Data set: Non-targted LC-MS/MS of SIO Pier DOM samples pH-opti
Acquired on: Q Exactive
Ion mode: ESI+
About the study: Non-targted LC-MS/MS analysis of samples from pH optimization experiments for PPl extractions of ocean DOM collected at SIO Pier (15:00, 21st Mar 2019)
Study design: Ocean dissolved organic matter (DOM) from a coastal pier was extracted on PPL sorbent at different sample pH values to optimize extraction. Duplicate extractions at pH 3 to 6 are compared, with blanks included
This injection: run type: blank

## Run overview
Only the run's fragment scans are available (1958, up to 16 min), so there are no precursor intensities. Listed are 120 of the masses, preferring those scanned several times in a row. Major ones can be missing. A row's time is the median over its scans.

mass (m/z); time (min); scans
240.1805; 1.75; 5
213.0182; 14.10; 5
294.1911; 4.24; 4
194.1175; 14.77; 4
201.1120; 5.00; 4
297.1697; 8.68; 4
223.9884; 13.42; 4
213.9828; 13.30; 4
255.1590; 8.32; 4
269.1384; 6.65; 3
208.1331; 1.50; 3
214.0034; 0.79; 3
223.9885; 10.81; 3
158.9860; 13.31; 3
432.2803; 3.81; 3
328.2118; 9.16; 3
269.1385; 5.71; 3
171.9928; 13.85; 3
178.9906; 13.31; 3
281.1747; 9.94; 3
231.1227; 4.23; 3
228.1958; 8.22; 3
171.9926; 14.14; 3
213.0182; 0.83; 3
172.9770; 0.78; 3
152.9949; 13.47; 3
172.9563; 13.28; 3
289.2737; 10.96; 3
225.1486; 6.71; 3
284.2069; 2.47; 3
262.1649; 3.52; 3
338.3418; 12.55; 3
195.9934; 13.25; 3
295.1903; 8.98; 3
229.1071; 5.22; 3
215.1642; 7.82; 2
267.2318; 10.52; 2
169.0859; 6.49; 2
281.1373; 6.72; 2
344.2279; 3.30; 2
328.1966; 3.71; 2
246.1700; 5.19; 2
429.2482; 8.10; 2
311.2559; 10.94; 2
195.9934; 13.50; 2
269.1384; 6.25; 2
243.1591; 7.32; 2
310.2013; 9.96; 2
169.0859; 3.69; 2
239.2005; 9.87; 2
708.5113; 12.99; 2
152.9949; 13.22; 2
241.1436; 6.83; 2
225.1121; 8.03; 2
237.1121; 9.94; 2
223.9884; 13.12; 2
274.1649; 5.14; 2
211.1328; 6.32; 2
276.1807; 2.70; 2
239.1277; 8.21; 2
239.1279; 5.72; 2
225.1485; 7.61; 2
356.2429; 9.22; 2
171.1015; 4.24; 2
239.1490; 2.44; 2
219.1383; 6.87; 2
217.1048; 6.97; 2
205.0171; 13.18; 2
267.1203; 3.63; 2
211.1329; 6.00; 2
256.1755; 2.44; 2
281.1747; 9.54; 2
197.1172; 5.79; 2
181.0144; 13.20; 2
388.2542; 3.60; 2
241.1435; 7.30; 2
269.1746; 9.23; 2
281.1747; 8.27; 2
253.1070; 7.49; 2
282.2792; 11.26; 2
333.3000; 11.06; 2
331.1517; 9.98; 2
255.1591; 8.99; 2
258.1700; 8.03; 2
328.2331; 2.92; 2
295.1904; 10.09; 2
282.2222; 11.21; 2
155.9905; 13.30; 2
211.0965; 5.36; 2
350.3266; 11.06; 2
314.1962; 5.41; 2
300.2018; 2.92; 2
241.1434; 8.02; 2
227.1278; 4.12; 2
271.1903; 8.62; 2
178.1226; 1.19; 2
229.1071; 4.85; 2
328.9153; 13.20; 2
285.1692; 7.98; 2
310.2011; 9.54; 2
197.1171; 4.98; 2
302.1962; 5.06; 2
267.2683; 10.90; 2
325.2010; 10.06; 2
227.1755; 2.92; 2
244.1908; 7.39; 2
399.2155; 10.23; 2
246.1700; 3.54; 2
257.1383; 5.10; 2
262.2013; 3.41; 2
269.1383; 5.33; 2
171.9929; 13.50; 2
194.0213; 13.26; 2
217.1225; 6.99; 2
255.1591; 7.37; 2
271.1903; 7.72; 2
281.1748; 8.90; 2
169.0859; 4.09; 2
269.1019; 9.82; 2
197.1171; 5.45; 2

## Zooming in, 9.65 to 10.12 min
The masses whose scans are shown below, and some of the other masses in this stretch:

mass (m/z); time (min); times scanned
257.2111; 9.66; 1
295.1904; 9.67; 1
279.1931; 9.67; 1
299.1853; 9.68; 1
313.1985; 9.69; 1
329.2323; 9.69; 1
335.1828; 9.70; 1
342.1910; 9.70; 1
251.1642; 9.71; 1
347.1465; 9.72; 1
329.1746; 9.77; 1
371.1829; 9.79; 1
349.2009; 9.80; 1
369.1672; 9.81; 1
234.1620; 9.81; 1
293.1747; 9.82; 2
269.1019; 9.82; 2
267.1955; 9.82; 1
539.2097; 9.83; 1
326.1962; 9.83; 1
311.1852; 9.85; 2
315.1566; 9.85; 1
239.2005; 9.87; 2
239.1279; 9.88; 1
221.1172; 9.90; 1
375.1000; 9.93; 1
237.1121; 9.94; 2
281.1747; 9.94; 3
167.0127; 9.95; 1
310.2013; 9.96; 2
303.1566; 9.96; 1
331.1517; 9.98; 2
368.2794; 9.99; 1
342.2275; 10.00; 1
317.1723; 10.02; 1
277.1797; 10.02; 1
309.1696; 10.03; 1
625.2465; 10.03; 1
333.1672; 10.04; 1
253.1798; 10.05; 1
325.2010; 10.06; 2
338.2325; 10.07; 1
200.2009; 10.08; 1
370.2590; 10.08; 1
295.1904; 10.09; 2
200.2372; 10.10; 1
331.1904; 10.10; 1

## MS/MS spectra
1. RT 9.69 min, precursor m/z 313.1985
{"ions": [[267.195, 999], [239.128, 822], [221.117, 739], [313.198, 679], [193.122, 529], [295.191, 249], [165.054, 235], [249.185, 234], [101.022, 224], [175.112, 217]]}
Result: Composition C15H30NaO5+; not identified further. Another ion of the same compound would help confirm this.

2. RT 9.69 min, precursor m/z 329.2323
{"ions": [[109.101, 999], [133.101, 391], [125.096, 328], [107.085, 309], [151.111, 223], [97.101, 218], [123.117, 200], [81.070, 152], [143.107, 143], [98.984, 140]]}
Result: Composition C18H33O5+; not identified further.
Peaks:
151.111 = C10H15O+
143.107 = C8H15O2+
133.101 = C10H13+
125.096 = C8H13O+
123.117 = C9H15+
109.101 = C8H13+
107.085 = C8H11+
97.101 = C7H13+
81.070 = C6H9+

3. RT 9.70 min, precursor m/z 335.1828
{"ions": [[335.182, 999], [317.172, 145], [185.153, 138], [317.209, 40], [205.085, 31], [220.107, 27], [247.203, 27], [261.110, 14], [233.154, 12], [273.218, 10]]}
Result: Best ion formula, uncertain: C17H28NaO5+. Another ion of the same compound would help confirm this.
Peaks:
335.182 = precursor
317.172 = C17H26NaO4+ loss of H2O
261.110 = C13H18NaO4+ loss of C4H10O
247.203 = C15H28NaO+ loss of C2O4
233.154 = C15H21O2+
185.153 = C11H21O2+

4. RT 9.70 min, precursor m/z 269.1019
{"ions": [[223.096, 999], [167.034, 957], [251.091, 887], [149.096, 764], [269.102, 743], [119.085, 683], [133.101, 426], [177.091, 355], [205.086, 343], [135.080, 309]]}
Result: Composition C13H17O6+; not identified further.
Peaks:
269.102 = precursor
251.091 = C13H15O5+ loss of H2O
223.096 = C12H15O4+ loss of CH2O2
205.086 = C12H13O3+ loss of CH2O2 + H2O
177.091 = C11H13O2+ loss of C2H4O4
167.034 = C8H7O4+
149.096 = C10H13O+
135.080 = C9H11O+
133.101 = C10H13+
119.085 = C9H11+

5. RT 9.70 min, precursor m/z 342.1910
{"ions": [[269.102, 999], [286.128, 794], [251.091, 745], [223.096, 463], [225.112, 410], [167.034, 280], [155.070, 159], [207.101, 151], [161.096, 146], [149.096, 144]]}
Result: Composition C17H28NO6+; not identified further.
Peaks:
286.128 = C13H20NO6+ loss of C4H8
269.102 = C13H17O6+ loss of C4H11N
225.112 = C12H17O4+
223.096 = C12H15O4+
207.101 = C12H15O3+
167.034 = C8H7O4+
161.096 = C11H13O+
155.070 = C8H11O3+
149.096 = C10H13O+

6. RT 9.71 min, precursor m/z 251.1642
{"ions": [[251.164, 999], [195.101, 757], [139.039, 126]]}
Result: Composition C15H23O3+; not identified further.
Peaks:
251.164 = precursor
195.101 = C11H15O3+ loss of C4H8
139.039 = C7H7O3+

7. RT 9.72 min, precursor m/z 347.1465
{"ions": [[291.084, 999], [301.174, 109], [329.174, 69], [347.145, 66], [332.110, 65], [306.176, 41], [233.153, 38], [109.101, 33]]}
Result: Best ion formula, uncertain: C17H24NaO6+.
Peaks:
347.145 = precursor
291.084 = C13H16NaO6+ loss of C4H8

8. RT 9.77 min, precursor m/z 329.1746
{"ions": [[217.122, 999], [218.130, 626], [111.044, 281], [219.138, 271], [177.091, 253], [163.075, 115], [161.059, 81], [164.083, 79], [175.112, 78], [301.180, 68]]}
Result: Composition C20H25O4+; not identified further.
Peaks:
301.180 = C19H25O3+ loss of CO
219.138 = C14H19O2+
218.130 = C14H18O2+•
217.122 = C14H17O2+
177.091 = C11H13O2+
175.112 = C12H15O+
163.075 = C10H11O2+
161.059 = C10H9O2+
111.044 = C6H7O2+

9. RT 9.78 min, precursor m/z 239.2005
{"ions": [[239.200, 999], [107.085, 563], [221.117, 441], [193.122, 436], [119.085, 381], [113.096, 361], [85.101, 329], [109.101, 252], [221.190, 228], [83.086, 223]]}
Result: Composition C15H27O2+; not identified further.
Peaks:
239.200 = precursor
221.190 = C15H25O+ loss of H2O
119.085 = C9H11+
113.096 = C7H13O+
109.101 = C8H13+
107.085 = C8H11+
85.101 = C6H13+
83.086 = C6H11+

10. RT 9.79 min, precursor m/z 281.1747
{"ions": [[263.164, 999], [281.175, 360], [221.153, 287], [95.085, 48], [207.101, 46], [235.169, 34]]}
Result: Ion C16H25O4+, likely [M+H]+ of C16H24O4; structure open.
Peaks:
281.175 = precursor
263.164 = C16H23O3+ loss of H2O
221.153 = C14H21O2+ loss of C2H4O2
207.101 = C12H15O3+ loss of C4H10O
95.085 = C7H11+

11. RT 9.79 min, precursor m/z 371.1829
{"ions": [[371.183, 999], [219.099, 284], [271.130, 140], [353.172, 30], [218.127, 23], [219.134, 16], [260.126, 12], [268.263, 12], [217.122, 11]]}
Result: Best ion formula, uncertain: C20H28NaO5+.
Peaks:
371.183 = precursor
353.172 = C20H26NaO4+ loss of H2O
271.130 = C15H20NaO3+
219.099 = C11H16NaO3+

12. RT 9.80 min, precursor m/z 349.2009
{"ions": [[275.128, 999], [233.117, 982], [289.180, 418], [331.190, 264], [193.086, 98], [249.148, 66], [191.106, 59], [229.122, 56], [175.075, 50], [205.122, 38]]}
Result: Composition C20H29O5+; not identified further.
Peaks:
331.190 = C20H27O4+ loss of H2O
289.180 = C18H25O3+ loss of C2H4O2
275.128 = C16H19O4+ loss of C4H10O
249.148 = C15H21O3+
233.117 = C14H17O3+
229.122 = C15H17O2+
193.086 = C11H13O3+
191.106 = C12H15O2+
175.075 = C11H11O2+

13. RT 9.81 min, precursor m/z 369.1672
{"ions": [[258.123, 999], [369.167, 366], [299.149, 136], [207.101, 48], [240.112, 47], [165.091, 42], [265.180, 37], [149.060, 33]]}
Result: Best ion formula, uncertain: C20H26NaO5+.
Peaks:
369.167 = precursor
258.123 = C14H19NaO3+•
207.101 = C12H15O3+
165.091 = C10H13O2+

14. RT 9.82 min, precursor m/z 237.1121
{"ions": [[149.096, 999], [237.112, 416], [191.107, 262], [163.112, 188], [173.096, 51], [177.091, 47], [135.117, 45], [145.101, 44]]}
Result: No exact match. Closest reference: 3-hydroxy-3,5a,9-trimethyl-3a,4,5,9b-tetrahydrobenzo[g][1]benzofuran-2,8-dione, CC1=C2C3OC(=O)C(C)(O)C3CCC2(C)C=CC1=O ([M+H]+ 263.1278), shifted by -26.0157 (-C2H2). Formula C13H16O4, [M+H]+. Treat the relationship as a lead only.
Peaks:
237.112 = precursor
191.107 = C12H15O2+ loss of CH2O2
173.096 = C12H13O+ loss of CH2O2 + H2O
163.112 = C11H15O+ loss of C2H2O3
149.096 = C10H13O+ loss of C3H4O3
145.101 = C11H13+ loss of C2H4O4

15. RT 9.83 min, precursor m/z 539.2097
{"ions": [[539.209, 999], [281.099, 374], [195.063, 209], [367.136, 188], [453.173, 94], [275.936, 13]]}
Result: Composition C24H36NaO12+; not identified further.
Peaks:
539.209 = precursor
453.173 = C20H30NaO10+ loss of C4H6O2
367.136 = C16H24NaO8+
281.099 = C12H18NaO6+
195.063 = C8H12NaO4+

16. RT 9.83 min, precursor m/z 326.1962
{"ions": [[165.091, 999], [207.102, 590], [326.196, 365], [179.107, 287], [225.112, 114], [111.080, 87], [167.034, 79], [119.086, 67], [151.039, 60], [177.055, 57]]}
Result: Composition C17H28NO5+; not identified further.
Peaks:
326.196 = precursor
225.112 = C12H17O4+
207.102 = C12H15O3+
179.107 = C11H15O2+
177.055 = C10H9O3+
167.034 = C8H7O4+
165.091 = C10H13O2+
151.039 = C8H7O3+
119.086 = C9H11+
111.080 = C7H11O+

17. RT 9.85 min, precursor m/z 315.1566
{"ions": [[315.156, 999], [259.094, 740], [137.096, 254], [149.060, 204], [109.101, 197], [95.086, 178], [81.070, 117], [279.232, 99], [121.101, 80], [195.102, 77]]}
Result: Best ion formula, uncertain: C17H24NaO4+.
Peaks:
315.156 = precursor
259.094 = C13H16NaO4+ loss of C4H8
195.102 = C11H15O3+
149.060 = C9H9O2+
137.096 = C9H13O+
121.101 = C9H13+
109.101 = C8H13+
95.086 = C7H11+
81.070 = C6H9+

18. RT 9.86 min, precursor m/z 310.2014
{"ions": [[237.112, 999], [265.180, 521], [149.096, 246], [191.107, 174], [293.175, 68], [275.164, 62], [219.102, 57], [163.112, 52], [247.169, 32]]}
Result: Composition C17H28NO4+; not identified further.
Peaks:
293.175 = C17H25O4+ loss of NH3
275.164 = C17H23O3+ loss of H2O + NH3
265.180 = C16H25O3+ loss of CH3NO
237.112 = C13H17O4+ loss of C4H11N
191.107 = C12H15O2+
163.112 = C11H15O+
149.096 = C10H13O+

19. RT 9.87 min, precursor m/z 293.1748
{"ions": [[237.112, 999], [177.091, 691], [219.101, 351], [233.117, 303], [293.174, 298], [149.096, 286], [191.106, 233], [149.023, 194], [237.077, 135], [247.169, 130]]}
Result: Composition C17H25O4+; not identified further.
Peaks:
293.174 = precursor
247.169 = C16H23O2+ loss of CH2O2
237.112 = C13H17O4+ loss of C4H8
233.117 = C14H17O3+ loss of C3H8O
219.101 = C13H15O3+ loss of C4H10O
191.106 = C12H15O2+
177.091 = C11H13O2+
149.096 = C10H13O+
149.023 = C8H5O3+

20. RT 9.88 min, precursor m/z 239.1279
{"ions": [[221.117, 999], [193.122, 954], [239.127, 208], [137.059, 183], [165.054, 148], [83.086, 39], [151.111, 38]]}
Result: Ion C13H19O4+, likely [M+H]+ of C13H18O4; structure open.
Peaks:
239.127 = precursor
221.117 = C13H17O3+ loss of H2O
193.122 = C12H17O2+ loss of CH2O2
165.054 = C9H9O3+ loss of C4H10O
137.059 = C8H9O2+

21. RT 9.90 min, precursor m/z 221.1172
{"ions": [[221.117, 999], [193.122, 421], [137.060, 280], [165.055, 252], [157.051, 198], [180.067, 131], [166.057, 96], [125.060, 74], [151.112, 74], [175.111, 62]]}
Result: Composition C13H17O3+; not identified further.
Peaks:
221.117 = precursor
193.122 = C12H17O2+ loss of CO
175.111 = C12H15O+ loss of CH2O2
165.055 = C9H9O3+ loss of C4H8
151.112 = C10H15O+ loss of C3H2O2
137.060 = C8H9O2+ loss of C5H8O
125.060 = C7H9O2+ loss of C6H8O

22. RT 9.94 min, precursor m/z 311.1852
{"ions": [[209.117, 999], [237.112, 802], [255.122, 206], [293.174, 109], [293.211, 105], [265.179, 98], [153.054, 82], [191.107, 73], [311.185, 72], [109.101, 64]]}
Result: Best ion formula, uncertain: C17H27O5+.
Peaks:
311.185 = precursor
293.174 = C17H25O4+ loss of H2O
265.179 = C16H25O3+ loss of CH2O2
255.122 = C13H19O5+ loss of C4H8
237.112 = C13H17O4+ loss of C4H10O
209.117 = C12H17O3+
191.107 = C12H15O2+
153.054 = C8H9O3+
109.101 = C8H13+

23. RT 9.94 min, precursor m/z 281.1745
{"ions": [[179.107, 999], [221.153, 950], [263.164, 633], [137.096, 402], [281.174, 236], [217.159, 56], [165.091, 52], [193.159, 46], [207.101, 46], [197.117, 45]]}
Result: Ion C16H25O4+, likely [M+H]+ of C16H24O4; structure open.
Peaks:
281.174 = precursor
263.164 = C16H23O3+ loss of H2O
221.153 = C14H21O2+ loss of C2H4O2
217.159 = C15H21O+ loss of CH2O2 + H2O
207.101 = C12H15O3+ loss of C4H10O
197.117 = C11H17O3+ loss of C5H8O
193.159 = C13H21O+ loss of C3H4O3
179.107 = C11H15O2+
165.091 = C10H13O2+
137.096 = C9H13O+

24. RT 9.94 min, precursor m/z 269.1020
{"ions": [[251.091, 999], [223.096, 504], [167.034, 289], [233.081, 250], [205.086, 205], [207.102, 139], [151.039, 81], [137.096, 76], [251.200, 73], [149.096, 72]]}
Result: Ion C13H17O6+, likely [M+H]+ of C13H16O6; structure open.
Peaks:
251.091 = C13H15O5+ loss of H2O
233.081 = C13H13O4+ loss of 2 H2O
223.096 = C12H15O4+ loss of CH2O2
207.102 = C12H15O3+ loss of CH2O3
205.086 = C12H13O3+ loss of CH2O2 + H2O
167.034 = C8H7O4+
151.039 = C8H7O3+
149.096 = C10H13O+
137.096 = C9H13O+

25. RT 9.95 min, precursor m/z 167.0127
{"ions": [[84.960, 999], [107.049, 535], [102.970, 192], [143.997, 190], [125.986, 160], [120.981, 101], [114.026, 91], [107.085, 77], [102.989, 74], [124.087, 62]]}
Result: Likely inorganic or metal-containing ion. This scan alone may not settle the call.

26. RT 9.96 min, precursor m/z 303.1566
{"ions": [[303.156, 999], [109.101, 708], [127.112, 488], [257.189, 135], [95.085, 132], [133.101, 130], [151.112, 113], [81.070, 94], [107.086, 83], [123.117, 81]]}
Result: Appears at about the same time as scan 10, and the two masses fit one molecule, C16H24O4, as [M+H]+ there and [M+Na]+ here. So this ion is probably C16H24NaO4+.
Peaks:
303.156 = precursor
151.112 = C10H15O+
133.101 = C10H13+
127.112 = C8H15O+
123.117 = C9H15+
109.101 = C8H13+
107.086 = C8H11+
95.085 = C7H11+
81.070 = C6H9+

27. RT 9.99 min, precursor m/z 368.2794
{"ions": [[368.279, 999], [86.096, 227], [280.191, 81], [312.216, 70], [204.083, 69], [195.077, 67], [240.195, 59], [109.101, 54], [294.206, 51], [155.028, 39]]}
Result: Composition C21H38NO4+; not identified further.
Peaks:
368.279 = precursor
312.216 = C17H30NO4+ loss of C4H8
294.206 = C17H28NO3+ loss of C4H10O
280.191 = C16H26NO3+ loss of C5H12O
240.195 = C14H26NO2+
109.101 = C8H13+
86.096 = C5H12N+

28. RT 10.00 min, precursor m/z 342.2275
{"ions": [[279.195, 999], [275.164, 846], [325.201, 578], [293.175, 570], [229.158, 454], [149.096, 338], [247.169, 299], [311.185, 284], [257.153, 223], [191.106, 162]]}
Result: Ion C18H32NO5+, likely [M+NH4]+ of C18H28O5; structure open.
Peaks:
325.201 = C18H29O5+ loss of NH3
311.185 = C17H27O5+ loss of CH5N
293.175 = C17H25O4+
279.195 = C17H27O3+ loss of CH5NO2
275.164 = C17H23O3+
257.153 = C17H21O2+
247.169 = C16H23O2+
229.158 = C16H21O+
149.096 = C10H13O+

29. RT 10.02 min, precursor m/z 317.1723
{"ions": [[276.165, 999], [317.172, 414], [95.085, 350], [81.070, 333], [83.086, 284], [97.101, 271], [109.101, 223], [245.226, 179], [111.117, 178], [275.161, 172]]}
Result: Composition C17H26NaO4+; not identified further. Another ion of the same compound would help confirm this.
Peaks:
317.172 = precursor
275.161 = C15H24NaO3+ loss of C2H2O
111.117 = C8H15+
109.101 = C8H13+
97.101 = C7H13+
95.085 = C7H11+
83.086 = C6H11+
81.070 = C6H9+

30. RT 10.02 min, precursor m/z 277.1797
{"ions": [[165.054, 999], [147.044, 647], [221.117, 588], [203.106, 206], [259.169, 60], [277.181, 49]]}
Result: Composition C17H25O3+; not identified further.
Peaks:
277.181 = precursor
259.169 = C17H23O2+ loss of H2O
221.117 = C13H17O3+ loss of C4H8
203.106 = C13H15O2+ loss of C4H10O
165.054 = C9H9O3+
147.044 = C9H7O2+

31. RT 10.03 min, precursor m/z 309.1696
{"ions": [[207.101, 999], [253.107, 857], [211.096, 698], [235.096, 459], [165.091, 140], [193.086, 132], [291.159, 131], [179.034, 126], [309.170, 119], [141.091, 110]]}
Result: Ion C17H25O5+, likely [M+H]+ of C17H24O5; structure open.
Peaks:
309.170 = precursor
291.159 = C17H23O4+ loss of H2O
253.107 = C13H17O5+ loss of C4H8
235.096 = C13H15O4+ loss of C4H10O
211.096 = C11H15O4+ loss of C6H10O
207.101 = C12H15O3+
193.086 = C11H13O3+
179.034 = C9H7O4+
165.091 = C10H13O2+
141.091 = C8H13O2+

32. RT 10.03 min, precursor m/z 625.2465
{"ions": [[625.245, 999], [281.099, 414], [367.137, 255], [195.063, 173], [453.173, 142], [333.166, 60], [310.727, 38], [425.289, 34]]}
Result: [M+Na]+ of C28H42O14; best candidate, uncertain: CC1CC(=O)OC(C)CC(=O)OC(C)CC(=O)OC(C)CC(=O)OC(C)CC(=O)OC(C)CC(=O)OC(C)CC(=O)O1.
Peaks:
625.245 = precursor
453.173 = C20H30NaO10+
425.289 = C24H41O6+
367.137 = C16H24NaO8+
333.166 = C17H26NaO5+
281.099 = C12H18NaO6+
195.063 = C8H12NaO4+
Chance of each structure for C28H42O14 [M+Na]+:
CC1CC(=O)OC(C)CC(=O)OC(C)CC(=O)OC(C)CC(=O)OC(C)CC(=O)OC(C)CC(=O)OC(C)CC(=O)O1, p=0.57
CCC1OC(=O)C(CC)OC(=O)C(CC)OC(=O)C(CC)OC(=O)C(CC)OC(=O)C(CC)OC(=O)C(CC)OC1=O, p=0.06
not listed, p=0.37

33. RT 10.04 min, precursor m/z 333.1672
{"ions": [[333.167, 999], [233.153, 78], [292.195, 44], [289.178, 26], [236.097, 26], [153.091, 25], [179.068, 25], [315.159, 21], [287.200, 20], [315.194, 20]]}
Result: Best ion formula, uncertain: C17H26NaO5+.
Peaks:
333.167 = precursor
289.178 = C16H26NaO3+ loss of CO2
233.153 = C15H21O2+
179.068 = C8H12NaO3+
153.091 = C9H13O2+

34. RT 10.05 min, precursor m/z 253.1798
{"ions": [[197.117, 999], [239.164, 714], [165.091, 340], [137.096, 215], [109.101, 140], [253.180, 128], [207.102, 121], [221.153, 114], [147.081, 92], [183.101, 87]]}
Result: Ion C15H25O3+, likely [M+H]+ of C15H24O3; structure open.
Peaks:
253.180 = precursor
239.164 = C14H23O3+ loss of CH2
221.153 = C14H21O2+ loss of CH4O
197.117 = C11H17O3+ loss of C4H8
183.101 = C10H15O3+ loss of C5H10
165.091 = C10H13O2+ loss of C5H12O
137.096 = C9H13O+
109.101 = C8H13+

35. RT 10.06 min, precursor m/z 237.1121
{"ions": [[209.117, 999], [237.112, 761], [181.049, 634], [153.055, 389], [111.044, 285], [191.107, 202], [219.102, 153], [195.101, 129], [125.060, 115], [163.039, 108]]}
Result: Composition C13H17O4+; not identified further.
Peaks:
237.112 = precursor
219.102 = C13H15O3+ loss of H2O
209.117 = C12H17O3+ loss of CO
195.101 = C11H15O3+ loss of C2H2O
191.107 = C12H15O2+ loss of CH2O2
181.049 = C9H9O4+ loss of C4H8
163.039 = C9H7O3+ loss of C4H10O
153.055 = C8H9O3+ loss of C5H8O
125.060 = C7H9O2+
111.044 = C6H7O2+

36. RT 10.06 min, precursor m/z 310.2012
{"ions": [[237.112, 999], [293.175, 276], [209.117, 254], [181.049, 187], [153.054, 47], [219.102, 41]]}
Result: Composition C17H28NO4+; not identified further.
Peaks:
293.175 = C17H25O4+ loss of NH3
237.112 = C13H17O4+ loss of C4H11N
209.117 = C12H17O3+
181.049 = C9H9O4+
153.054 = C8H9O3+

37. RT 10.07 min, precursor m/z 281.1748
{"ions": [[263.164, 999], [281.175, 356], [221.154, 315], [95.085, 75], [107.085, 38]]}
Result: Ion C16H25O4+, likely [M+H]+ of C16H24O4; structure open.
Peaks:
281.175 = precursor
263.164 = C16H23O3+ loss of H2O
221.154 = C14H21O2+ loss of C2H4O2
95.085 = C7H11+

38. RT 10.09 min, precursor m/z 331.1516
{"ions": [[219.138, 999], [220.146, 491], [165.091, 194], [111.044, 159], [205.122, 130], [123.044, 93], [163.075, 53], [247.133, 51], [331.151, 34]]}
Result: Ion C17H24NaO5+, likely [M+Na]+ of C17H24O5; structure open. Another ion of the same compound would help confirm this.
Peaks:
331.151 = precursor
247.133 = C15H19O3+ loss of C2H5NaO2
220.146 = C14H20O2+•
219.138 = C14H19O2+
205.122 = C13H17O2+
165.091 = C10H13O2+
163.075 = C10H11O2+
123.044 = C7H7O2+
111.044 = C6H7O2+

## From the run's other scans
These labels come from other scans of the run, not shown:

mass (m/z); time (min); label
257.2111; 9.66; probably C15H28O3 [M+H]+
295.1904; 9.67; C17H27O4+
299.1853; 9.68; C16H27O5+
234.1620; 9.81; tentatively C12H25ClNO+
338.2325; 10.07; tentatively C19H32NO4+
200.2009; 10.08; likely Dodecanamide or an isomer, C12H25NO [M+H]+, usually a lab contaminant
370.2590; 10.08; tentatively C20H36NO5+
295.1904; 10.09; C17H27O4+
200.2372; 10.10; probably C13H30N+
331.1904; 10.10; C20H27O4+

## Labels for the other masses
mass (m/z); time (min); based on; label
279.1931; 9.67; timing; probably [M+Na]+ of the molecule that gives 257.2111 (C15H28O3)
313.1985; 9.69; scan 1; probably C15H30NaO5+
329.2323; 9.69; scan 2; C18H33O5+
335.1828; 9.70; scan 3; tentatively C17H28NaO5+
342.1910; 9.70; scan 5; C17H28NO6+
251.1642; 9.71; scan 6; C15H23O3+
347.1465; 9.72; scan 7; tentatively C17H24NaO6+
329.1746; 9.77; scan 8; C20H25O4+
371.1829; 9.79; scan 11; tentatively C20H28NaO5+
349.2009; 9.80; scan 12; C20H29O5+
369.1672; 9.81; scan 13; tentatively C20H26NaO5+
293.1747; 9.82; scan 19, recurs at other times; C17H25O4+ (perhaps background, or a peak's tail)
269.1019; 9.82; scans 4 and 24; probably C13H16O6 [M+H]+
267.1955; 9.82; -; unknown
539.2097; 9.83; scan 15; C24H36NaO12+
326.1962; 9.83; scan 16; C17H28NO5+
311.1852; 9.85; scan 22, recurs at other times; tentatively C17H27O5+ (perhaps background, or a peak's tail)
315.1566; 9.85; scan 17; tentatively C17H24NaO4+
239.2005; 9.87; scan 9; C15H27O2+
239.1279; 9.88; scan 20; probably C13H18O4 [M+H]+
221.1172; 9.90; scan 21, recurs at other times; C13H17O3+ (perhaps background, or a peak's tail)
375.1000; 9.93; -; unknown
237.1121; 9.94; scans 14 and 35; probably C13H16O4 [M+H]+
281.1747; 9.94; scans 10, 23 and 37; probably C16H24O4 [M+H]+
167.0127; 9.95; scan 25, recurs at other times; probably an inorganic or metal-containing ion (perhaps background, or a peak's tail)
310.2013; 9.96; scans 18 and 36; C17H28NO4+
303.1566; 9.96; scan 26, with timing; probably [M+Na]+ of the molecule that gives 281.1747 (C16H24O4)
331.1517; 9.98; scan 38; probably C17H24O5 [M+Na]+
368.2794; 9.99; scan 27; C21H38NO4+
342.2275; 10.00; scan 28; probably C18H28O5 [M+NH4]+
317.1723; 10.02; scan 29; probably C17H26NaO4+
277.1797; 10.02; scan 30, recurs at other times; C17H25O3+ (perhaps background, or a peak's tail)
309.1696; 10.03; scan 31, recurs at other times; probably C17H24O5 [M+H]+ (perhaps background, or a peak's tail)
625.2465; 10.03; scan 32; tentatively CC1CC(=O)OC(C)CC(=O)OC(C)CC(=O)OC(C)CC(=O)OC(C)CC(=O)OC(C)CC(=O)OC(C)CC(=O)O1, C28H42O14 [M+Na]+, usually a lab contaminant
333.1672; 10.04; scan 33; tentatively C17H26NaO5+
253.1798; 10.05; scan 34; probably C15H24O3 [M+H]+
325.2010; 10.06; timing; probably [M+H]+ of the molecule that gives 342.2275 (C18H28O5)

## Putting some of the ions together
- At 9.66 min, 2 masses probably come from one molecule, C15H28O3: 257.2111 [M+H]+ and 279.1931 [M+Na]+.
- At 9.94 min, 2 masses probably come from one molecule, C16H24O4: 281.1747 [M+H]+ and 303.1566 [M+Na]+.
- At 10.00 min, 2 masses probably come from one molecule, C18H28O5: 342.2275 [M+NH4]+ and 325.2010 [M+H]+.